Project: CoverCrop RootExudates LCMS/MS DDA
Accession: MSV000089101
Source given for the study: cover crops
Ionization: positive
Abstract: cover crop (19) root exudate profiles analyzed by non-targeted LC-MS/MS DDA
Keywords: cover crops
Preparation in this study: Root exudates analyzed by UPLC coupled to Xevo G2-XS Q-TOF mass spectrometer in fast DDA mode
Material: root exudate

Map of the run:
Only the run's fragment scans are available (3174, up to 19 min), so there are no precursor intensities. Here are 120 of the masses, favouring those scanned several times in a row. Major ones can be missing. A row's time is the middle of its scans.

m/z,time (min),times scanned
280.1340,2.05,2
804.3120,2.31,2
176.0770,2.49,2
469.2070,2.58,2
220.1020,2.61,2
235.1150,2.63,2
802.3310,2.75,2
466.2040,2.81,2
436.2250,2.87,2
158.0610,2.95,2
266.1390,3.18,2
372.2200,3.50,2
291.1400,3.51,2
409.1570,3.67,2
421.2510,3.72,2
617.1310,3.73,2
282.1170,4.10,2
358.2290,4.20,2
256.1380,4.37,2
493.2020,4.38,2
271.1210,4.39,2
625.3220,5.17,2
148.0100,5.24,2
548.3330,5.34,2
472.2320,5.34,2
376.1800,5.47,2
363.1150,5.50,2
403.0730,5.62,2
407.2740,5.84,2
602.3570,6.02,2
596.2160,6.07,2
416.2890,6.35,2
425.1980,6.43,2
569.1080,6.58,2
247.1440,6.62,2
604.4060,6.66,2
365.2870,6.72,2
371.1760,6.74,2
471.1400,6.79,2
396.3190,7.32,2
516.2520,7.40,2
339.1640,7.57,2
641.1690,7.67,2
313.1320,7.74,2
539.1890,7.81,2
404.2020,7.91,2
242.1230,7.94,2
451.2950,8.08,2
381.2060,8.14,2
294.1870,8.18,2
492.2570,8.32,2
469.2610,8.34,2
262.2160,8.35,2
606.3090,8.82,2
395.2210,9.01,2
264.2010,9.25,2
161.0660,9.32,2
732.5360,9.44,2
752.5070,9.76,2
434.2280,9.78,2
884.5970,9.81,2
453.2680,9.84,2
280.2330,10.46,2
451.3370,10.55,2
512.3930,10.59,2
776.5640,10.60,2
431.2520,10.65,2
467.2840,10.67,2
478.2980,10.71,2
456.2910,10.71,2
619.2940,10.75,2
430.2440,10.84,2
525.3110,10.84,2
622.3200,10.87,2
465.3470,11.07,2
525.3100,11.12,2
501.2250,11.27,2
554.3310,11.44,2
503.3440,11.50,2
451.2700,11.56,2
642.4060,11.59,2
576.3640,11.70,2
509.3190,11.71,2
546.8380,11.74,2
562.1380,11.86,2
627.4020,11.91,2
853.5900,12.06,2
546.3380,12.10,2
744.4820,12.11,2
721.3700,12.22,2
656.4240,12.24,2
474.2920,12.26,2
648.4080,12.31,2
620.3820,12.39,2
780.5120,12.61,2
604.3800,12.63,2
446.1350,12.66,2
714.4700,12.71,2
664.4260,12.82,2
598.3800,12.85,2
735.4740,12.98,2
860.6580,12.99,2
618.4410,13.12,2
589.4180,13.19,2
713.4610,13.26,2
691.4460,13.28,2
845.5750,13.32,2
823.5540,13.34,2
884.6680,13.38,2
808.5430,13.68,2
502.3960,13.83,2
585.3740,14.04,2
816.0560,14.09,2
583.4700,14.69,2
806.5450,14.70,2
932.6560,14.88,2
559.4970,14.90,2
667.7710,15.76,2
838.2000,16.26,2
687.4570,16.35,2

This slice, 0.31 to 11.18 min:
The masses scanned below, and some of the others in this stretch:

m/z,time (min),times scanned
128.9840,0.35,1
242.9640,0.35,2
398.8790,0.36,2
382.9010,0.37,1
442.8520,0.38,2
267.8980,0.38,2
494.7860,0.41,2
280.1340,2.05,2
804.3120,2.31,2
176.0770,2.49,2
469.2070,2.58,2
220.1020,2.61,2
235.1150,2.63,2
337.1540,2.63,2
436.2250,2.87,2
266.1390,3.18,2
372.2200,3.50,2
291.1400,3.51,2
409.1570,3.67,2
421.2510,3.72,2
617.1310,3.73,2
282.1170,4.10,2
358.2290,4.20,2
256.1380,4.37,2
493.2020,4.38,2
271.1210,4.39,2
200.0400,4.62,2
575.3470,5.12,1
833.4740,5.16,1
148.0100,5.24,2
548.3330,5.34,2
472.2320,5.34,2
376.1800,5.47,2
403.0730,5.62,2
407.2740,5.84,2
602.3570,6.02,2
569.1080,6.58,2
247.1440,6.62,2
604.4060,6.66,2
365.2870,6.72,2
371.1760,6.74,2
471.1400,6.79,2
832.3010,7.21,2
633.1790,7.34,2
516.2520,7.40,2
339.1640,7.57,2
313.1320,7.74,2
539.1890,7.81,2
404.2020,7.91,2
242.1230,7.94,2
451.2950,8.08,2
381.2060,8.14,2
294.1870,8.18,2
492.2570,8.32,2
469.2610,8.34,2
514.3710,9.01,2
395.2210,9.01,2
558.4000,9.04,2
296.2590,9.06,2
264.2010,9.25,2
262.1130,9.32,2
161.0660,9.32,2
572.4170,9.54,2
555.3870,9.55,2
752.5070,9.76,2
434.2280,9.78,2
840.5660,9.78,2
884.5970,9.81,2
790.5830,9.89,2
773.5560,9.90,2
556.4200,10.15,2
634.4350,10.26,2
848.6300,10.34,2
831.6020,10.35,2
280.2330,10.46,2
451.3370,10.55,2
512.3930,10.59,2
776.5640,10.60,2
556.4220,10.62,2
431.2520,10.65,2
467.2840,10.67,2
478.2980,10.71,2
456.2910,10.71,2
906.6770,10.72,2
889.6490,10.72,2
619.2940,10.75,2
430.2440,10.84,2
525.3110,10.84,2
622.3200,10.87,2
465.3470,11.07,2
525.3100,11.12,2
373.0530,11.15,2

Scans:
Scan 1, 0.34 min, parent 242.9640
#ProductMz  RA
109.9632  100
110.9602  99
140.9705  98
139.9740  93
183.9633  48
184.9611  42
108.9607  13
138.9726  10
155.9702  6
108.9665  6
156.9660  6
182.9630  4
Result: Reads as inorganic or metal-containing ion.

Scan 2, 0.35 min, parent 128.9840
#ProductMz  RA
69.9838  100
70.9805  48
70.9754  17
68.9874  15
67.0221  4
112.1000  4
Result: Reads as inorganic or metal-containing ion.

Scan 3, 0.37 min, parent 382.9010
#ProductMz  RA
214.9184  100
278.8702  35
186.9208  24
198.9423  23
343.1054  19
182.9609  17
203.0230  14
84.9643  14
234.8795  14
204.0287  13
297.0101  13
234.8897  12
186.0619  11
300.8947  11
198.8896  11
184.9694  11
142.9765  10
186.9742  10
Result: Reads as inorganic or metal-containing ion.

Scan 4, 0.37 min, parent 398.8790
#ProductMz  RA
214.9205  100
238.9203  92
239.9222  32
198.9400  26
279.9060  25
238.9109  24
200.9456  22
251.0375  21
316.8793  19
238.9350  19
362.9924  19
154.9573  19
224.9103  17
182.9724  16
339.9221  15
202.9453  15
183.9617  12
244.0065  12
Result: Reads as inorganic or metal-containing ion.

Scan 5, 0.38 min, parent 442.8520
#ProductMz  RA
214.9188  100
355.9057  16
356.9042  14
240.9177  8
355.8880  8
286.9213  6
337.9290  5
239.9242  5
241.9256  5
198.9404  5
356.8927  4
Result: Reads as inorganic or metal-containing ion.

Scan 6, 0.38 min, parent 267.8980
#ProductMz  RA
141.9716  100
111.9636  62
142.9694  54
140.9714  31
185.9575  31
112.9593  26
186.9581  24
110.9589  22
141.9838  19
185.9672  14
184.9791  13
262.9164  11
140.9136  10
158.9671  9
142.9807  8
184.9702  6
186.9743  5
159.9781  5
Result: Reads as inorganic or metal-containing ion.

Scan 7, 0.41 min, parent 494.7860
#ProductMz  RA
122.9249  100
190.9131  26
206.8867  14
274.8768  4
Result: Reads as inorganic or metal-containing ion.

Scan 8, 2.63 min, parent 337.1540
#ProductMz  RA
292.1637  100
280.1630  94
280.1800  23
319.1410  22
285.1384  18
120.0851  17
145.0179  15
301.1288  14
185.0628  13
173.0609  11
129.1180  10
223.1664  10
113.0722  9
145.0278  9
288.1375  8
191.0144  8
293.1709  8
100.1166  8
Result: Ion formula probably C20H21N2O3+. Some main peaks are unassigned, so the spectrum may be mixed.

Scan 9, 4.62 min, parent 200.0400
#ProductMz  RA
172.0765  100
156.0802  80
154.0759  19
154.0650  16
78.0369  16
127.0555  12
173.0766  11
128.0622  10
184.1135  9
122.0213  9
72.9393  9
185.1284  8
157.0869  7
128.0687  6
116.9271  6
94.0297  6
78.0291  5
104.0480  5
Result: Likely calcium adduct ion: CaC5H12N4S+.

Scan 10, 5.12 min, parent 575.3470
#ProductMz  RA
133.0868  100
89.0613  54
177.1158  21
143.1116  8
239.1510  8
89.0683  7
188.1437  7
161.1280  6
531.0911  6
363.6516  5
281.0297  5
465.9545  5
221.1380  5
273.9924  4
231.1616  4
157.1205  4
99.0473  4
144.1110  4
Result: Ion formula probably C26H55O11S+.
Peak assignments:
- 239.1510 C10H23O6+
- 133.0868 C6H13O3+
- 89.0613 C4H9O2+
Ranked candidates for C26H54O11S [M+H]+:
- CCCCCCCCCCCCOCCOCCOCCOCCOCCOCCOCCOS(=O)(=O)O (45%)
- something else (55%)

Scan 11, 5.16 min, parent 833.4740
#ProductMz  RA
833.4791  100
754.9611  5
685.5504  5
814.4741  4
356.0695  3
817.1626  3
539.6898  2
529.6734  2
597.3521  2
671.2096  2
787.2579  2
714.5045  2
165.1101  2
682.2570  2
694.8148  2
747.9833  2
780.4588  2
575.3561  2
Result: Ion formula probably C36H74NaO19+. Another ion of the same compound would help confirm this.

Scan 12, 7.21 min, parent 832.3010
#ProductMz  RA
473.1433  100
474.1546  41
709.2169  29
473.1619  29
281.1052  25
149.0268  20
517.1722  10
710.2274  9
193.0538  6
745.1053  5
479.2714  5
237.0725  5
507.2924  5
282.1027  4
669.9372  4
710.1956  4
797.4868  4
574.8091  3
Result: Ion formula probably C40H50NO18+.
Peak assignments:
- 710.2274 C32H40NO17+
- 710.1956 C31H36NO18+
- 479.2714 C37H35+
- 474.1546 C27H24NO7+
- 473.1433 C24H25O10+

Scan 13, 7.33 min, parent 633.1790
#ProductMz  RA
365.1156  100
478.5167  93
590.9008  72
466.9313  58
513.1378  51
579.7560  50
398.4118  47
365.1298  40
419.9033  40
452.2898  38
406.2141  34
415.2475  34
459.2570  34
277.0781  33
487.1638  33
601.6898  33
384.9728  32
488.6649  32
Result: Ion formula probably C28H34NaO15+.

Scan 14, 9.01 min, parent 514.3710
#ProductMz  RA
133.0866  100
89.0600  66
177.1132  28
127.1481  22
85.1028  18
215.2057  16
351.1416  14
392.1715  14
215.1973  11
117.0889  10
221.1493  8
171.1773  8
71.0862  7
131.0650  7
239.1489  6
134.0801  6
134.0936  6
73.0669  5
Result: Ion formula probably C28H52NO7+.
Peak assignments:
- 239.1489 C10H23O6+
- 134.0801 C5H12NO3+
- 127.1481 C9H19+
- 71.0862 C5H11+

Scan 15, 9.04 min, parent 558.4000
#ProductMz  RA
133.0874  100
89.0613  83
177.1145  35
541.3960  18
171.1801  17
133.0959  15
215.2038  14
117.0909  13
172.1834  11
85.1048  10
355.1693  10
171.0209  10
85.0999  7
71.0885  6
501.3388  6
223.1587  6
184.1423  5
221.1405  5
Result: Ion formula probably C30H56NO8+.
Peak assignments:
- 501.3388 C27H49O8+
- 117.0909 C6H13O2+
- 85.0999 C6H13+

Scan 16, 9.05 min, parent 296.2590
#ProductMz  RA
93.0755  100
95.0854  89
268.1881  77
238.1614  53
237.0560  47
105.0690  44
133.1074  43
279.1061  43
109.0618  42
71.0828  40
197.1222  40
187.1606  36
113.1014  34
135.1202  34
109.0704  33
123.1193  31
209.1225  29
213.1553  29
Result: Ion formula probably C18H34NO2+.

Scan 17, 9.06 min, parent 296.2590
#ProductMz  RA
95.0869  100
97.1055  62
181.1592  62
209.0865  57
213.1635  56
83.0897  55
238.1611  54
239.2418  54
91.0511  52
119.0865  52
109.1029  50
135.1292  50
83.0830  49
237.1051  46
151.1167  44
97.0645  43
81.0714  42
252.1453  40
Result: Ion formula probably C18H34NO2+.

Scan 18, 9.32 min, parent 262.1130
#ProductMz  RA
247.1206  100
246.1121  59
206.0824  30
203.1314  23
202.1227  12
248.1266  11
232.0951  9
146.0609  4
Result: Likely calcium adduct ion: CaC10H24NO2S+.

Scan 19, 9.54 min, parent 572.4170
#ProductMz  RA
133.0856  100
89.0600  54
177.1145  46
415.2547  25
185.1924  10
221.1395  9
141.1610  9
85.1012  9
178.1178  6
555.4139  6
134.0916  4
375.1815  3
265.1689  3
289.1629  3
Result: Ion formula probably C31H58NO8+. This scan alone may not settle the call.
Peak assignments:
- 85.1012 C6H13+

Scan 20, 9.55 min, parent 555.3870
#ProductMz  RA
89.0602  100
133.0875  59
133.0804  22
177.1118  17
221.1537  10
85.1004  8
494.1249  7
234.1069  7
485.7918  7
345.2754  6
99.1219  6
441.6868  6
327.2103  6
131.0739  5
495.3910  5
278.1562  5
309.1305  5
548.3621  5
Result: Ion formula probably C31H55O8+.
Peak assignments:
- 345.2754 C23H37O2+
- 221.1537 C14H21O2+
- 85.1004 C6H13+
Ranked candidates for C31H56O9 [M+H-H2O]+:
- CCCCCCCCCc1ccc(OCCOCCOCCOCCOCCOCCOCCOCCO)cc1 (15%)
- something else (85%)

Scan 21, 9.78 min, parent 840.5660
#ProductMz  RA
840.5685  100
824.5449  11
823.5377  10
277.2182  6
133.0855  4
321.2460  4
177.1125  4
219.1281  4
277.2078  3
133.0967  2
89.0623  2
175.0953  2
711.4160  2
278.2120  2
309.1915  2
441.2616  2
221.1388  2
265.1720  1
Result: Ion formula probably C42H82NO15+. This scan alone may not settle the call.
Peak assignments:
- 840.5685 C42H82NO15+ (precursor)
- 823.5377 C42H79O15+
- 711.4160 C34H63O15+
- 309.1915 C14H29O7+
- 278.2120 C17H28NO2+
- 277.2182 C18H29O2+
- 221.1388 C10H21O5+
- 177.1125 C8H17O4+
- 175.0953 C8H15O4+
- 133.0855 C6H13O3+

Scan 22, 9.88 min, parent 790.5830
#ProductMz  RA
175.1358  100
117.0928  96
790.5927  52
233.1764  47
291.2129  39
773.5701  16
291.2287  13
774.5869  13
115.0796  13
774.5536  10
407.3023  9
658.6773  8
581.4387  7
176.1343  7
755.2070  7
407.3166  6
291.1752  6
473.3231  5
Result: Ion formula probably C39H84NO14+. This scan alone may not settle the call.
Peak assignments:
- 790.5927 C39H84NO14+ (precursor)
- 774.5536 C38H80NO14+
- 407.3166 C25H43O4+
- 407.3023 C21H43O7+
- 291.2129 C22H27+
- 291.1752 C21H23O+
- 233.1764 C12H25O4+

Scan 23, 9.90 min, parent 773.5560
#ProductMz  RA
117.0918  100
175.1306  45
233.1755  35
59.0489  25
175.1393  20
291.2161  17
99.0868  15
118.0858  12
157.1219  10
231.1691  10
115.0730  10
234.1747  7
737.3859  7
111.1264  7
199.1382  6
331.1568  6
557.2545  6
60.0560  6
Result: Ion formula probably C39H81O14+. Another ion of the same compound would help confirm this.
Peak assignments:
- 291.2161 C15H31O5+
- 233.1755 C12H25O4+
- 157.1219 C9H17O2+
- 117.0918 C6H13O2+
- 59.0489 C3H7O+

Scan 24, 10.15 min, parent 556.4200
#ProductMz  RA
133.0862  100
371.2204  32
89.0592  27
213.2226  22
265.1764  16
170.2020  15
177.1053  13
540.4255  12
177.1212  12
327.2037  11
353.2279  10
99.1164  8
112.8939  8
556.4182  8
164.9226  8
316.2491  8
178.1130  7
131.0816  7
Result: Ion formula probably C31H58NO7+.
Peak assignments:
- 556.4182 C31H58NO7+ (precursor)
- 316.2491 C17H34NO4+
- 213.2226 C14H29O+
- 99.1164 C7H15+

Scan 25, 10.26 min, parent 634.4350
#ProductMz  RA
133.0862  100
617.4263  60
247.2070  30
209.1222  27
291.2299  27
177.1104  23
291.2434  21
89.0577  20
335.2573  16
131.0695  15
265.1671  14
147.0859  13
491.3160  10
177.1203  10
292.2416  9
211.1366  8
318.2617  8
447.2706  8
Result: Ion formula probably C36H60NO8+.
Peak assignments:
- 447.2706 C26H39O6+
- 335.2573 C21H35O3+
- 318.2617 C17H36NO4+
- 291.2299 C19H31O2+
- 247.2070 C17H27O+
- 131.0695 C6H11O3+

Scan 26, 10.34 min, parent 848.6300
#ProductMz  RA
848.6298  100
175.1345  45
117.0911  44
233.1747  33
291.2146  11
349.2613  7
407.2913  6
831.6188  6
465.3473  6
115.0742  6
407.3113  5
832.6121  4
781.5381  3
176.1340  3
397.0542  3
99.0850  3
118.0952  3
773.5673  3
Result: Likely CC(O)COC(C)COC(C)COC(C)COC(C)COC(C)COC(C)COC(C)COC(C)COC(C)COC(C)COC(C)COC(C)COC(C)CO (C42H86O15, [M+NH4]+).
Peak assignments:
- 848.6298 C42H90NO15+ (precursor)
- 773.5673 C39H81O14+
- 465.3473 C35H45+
- 407.2913 C28H39O2+
- 291.2146 C15H31O5+
- 233.1747 C12H25O4+
- 175.1345 C9H19O3+
- 117.0911 C6H13O2+
- 115.0742 C6H11O2+
Ranked candidates for C42H86O15 [M+NH4]+:
- CC(O)COC(C)COC(C)COC(C)COC(C)COC(C)COC(C)COC(C)COC(C)COC(C)COC(C)COC(C)COC(C)COC(C)CO (71%)
- something else (29%)

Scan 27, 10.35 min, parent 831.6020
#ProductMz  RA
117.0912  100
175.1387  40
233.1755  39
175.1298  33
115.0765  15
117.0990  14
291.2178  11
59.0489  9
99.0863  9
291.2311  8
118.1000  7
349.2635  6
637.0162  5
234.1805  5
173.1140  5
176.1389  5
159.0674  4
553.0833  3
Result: Appears at about the same time as scan 26, and together they fit one molecule, C42H86O15, as [M+NH4]+ there and [M+H]+ here. Likely CC(O)COC(C)COC(C)COC(C)COC(C)COC(C)COC(C)COC(C)COC(C)COC(C)COC(C)COC(C)COC(C)COC(C)CO (C42H86O15, [M+H]+). Class: Organooxygen compounds.
Peak assignments:
- 291.2311 C19H31O2+
- 291.2178 C15H31O5+
- 233.1755 C12H25O4+
- 117.0912 C6H13O2+
- 115.0765 C6H11O2+
- 59.0489 C3H7O+
Ranked candidates for C42H86O15 [M+H]+:
- CC(O)COC(C)COC(C)COC(C)COC(C)COC(C)COC(C)COC(C)COC(C)COC(C)COC(C)COC(C)COC(C)COC(C)CO (73%)
- something else (27%)

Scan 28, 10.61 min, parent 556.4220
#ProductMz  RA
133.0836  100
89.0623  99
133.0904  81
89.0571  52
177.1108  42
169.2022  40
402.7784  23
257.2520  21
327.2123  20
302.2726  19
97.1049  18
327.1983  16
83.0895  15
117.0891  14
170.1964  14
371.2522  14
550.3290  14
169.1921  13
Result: Ion formula probably C31H58NO7+. This scan alone may not settle the call.

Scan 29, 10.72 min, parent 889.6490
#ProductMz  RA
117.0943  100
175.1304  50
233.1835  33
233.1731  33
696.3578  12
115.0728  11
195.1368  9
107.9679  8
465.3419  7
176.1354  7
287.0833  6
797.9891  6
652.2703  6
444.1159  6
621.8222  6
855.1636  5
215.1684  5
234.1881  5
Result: Ion formula probably C45H93O16+. Some main peaks are unassigned, so the spectrum may be mixed.

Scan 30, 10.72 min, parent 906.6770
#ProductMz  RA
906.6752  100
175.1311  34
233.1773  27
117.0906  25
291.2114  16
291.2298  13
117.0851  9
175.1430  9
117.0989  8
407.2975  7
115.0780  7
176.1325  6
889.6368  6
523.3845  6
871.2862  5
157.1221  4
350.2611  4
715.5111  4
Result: Ion formula probably C45H96NO16+. Another ion of the same compound would help confirm this.
Peak assignments:
- 906.6752 C45H96NO16+ (precursor)
- 291.2298 C19H31O2+
- 291.2114 C22H27+
- 157.1221 C9H17O2+
- 117.0906 C6H13O2+

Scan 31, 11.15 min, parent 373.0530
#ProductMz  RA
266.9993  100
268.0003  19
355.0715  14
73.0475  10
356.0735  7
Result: Reads as siloxane background ion.

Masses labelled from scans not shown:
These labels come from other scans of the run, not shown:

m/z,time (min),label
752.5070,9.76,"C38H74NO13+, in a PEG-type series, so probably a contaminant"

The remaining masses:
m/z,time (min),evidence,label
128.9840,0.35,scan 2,probably an inorganic or metal-containing ion
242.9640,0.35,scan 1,probably an inorganic or metal-containing ion
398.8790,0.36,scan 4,probably an inorganic or metal-containing ion
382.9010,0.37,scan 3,probably an inorganic or metal-containing ion
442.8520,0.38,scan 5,probably an inorganic or metal-containing ion
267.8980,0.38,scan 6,probably an inorganic or metal-containing ion
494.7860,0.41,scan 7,probably an inorganic or metal-containing ion
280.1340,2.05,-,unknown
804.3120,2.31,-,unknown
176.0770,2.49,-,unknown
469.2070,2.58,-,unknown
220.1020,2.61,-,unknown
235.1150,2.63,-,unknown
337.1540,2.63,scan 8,tentatively C20H21N2O3+ (the spectrum may be mixed)
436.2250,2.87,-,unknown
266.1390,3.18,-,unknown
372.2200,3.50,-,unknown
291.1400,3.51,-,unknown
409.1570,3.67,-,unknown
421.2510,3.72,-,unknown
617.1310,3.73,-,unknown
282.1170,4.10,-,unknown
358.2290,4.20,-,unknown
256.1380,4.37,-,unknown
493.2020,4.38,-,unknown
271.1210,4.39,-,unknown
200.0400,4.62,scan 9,probably a calcium adduct ion
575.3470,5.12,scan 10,tentatively C26H55O11S+
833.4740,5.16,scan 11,tentatively C36H74NaO19+
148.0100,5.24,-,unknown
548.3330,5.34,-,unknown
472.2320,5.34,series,"probably an ethoxylated polymer, one of a series 44.026 Da apart in neutral mass"
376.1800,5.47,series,"probably an ethoxylated polymer, one of a series 44.026 Da apart in neutral mass"
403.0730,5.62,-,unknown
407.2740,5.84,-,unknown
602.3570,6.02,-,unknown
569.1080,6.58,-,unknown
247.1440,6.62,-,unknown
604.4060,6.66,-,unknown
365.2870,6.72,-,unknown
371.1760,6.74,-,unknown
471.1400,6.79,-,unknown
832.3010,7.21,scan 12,tentatively C40H50NO18+
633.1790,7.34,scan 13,tentatively C28H34NaO15+
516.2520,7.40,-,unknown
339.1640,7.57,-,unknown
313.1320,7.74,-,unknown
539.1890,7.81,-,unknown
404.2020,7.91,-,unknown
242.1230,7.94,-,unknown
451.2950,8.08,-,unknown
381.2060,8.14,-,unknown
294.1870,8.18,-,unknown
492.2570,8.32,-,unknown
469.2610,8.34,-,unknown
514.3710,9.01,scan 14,tentatively C28H52NO7+
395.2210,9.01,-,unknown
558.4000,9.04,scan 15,tentatively C30H56NO8+
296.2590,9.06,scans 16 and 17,tentatively C18H34NO2+
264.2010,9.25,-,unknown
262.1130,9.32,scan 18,probably a calcium adduct ion
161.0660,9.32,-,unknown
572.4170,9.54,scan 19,"tentatively C31H58NO8+, in a PEG-type series, so probably a contaminant"
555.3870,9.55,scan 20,tentatively C31H55O8+
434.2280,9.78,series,"probably an ethoxylated polymer, one of a series 44.026 Da apart in neutral mass"
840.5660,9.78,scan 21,"tentatively C42H82NO15+, in a PEG-type series, so probably a contaminant"
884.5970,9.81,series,"probably an ethoxylated polymer, one of a series 44.026 Da apart in neutral mass"
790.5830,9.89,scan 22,tentatively C39H84NO14+
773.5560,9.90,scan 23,tentatively C39H81O14+
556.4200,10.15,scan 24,tentatively C31H58NO7+
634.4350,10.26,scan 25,"tentatively C36H60NO8+, in a PEG-type series, so probably a contaminant"
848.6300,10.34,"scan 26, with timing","probably [M+NH4]+ of the molecule that gives 831.6020 (C42H86O15), usually a lab contaminant"
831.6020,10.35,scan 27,"likely CC(O)COC(C)COC(C)COC(C)COC(C)COC(C)COC(C)COC(C)COC(C)COC(C)COC(C)COC(C)COC(C)COC(C)CO, C42H86O15 [M+H]+, usually a lab contaminant"
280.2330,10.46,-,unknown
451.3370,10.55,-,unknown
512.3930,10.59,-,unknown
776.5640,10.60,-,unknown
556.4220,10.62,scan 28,tentatively C31H58NO7+
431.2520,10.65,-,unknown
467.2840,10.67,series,"probably an ethoxylated polymer, one of a series 44.026 Da apart in neutral mass"
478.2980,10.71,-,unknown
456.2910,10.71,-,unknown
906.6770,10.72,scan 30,tentatively C45H96NO16+
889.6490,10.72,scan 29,tentatively C45H93O16+ (the spectrum may be mixed)
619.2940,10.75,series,"probably an ethoxylated polymer, one of a series 44.026 Da apart in neutral mass"
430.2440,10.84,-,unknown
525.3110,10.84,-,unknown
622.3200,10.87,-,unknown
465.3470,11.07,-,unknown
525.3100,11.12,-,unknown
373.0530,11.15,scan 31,probably a siloxane background ion

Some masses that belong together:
- At 10.35 min, 2 masses probably come from one molecule, likely CC(O)COC(C)COC(C)COC(C)COC(C)COC(C)COC(C)COC(C)COC(C)COC(C)COC(C)COC(C)COC(C)COC(C)CO (C42H86O15), usually a lab contaminant: 831.6020 [M+H]+ and 848.6300 [M+NH4]+.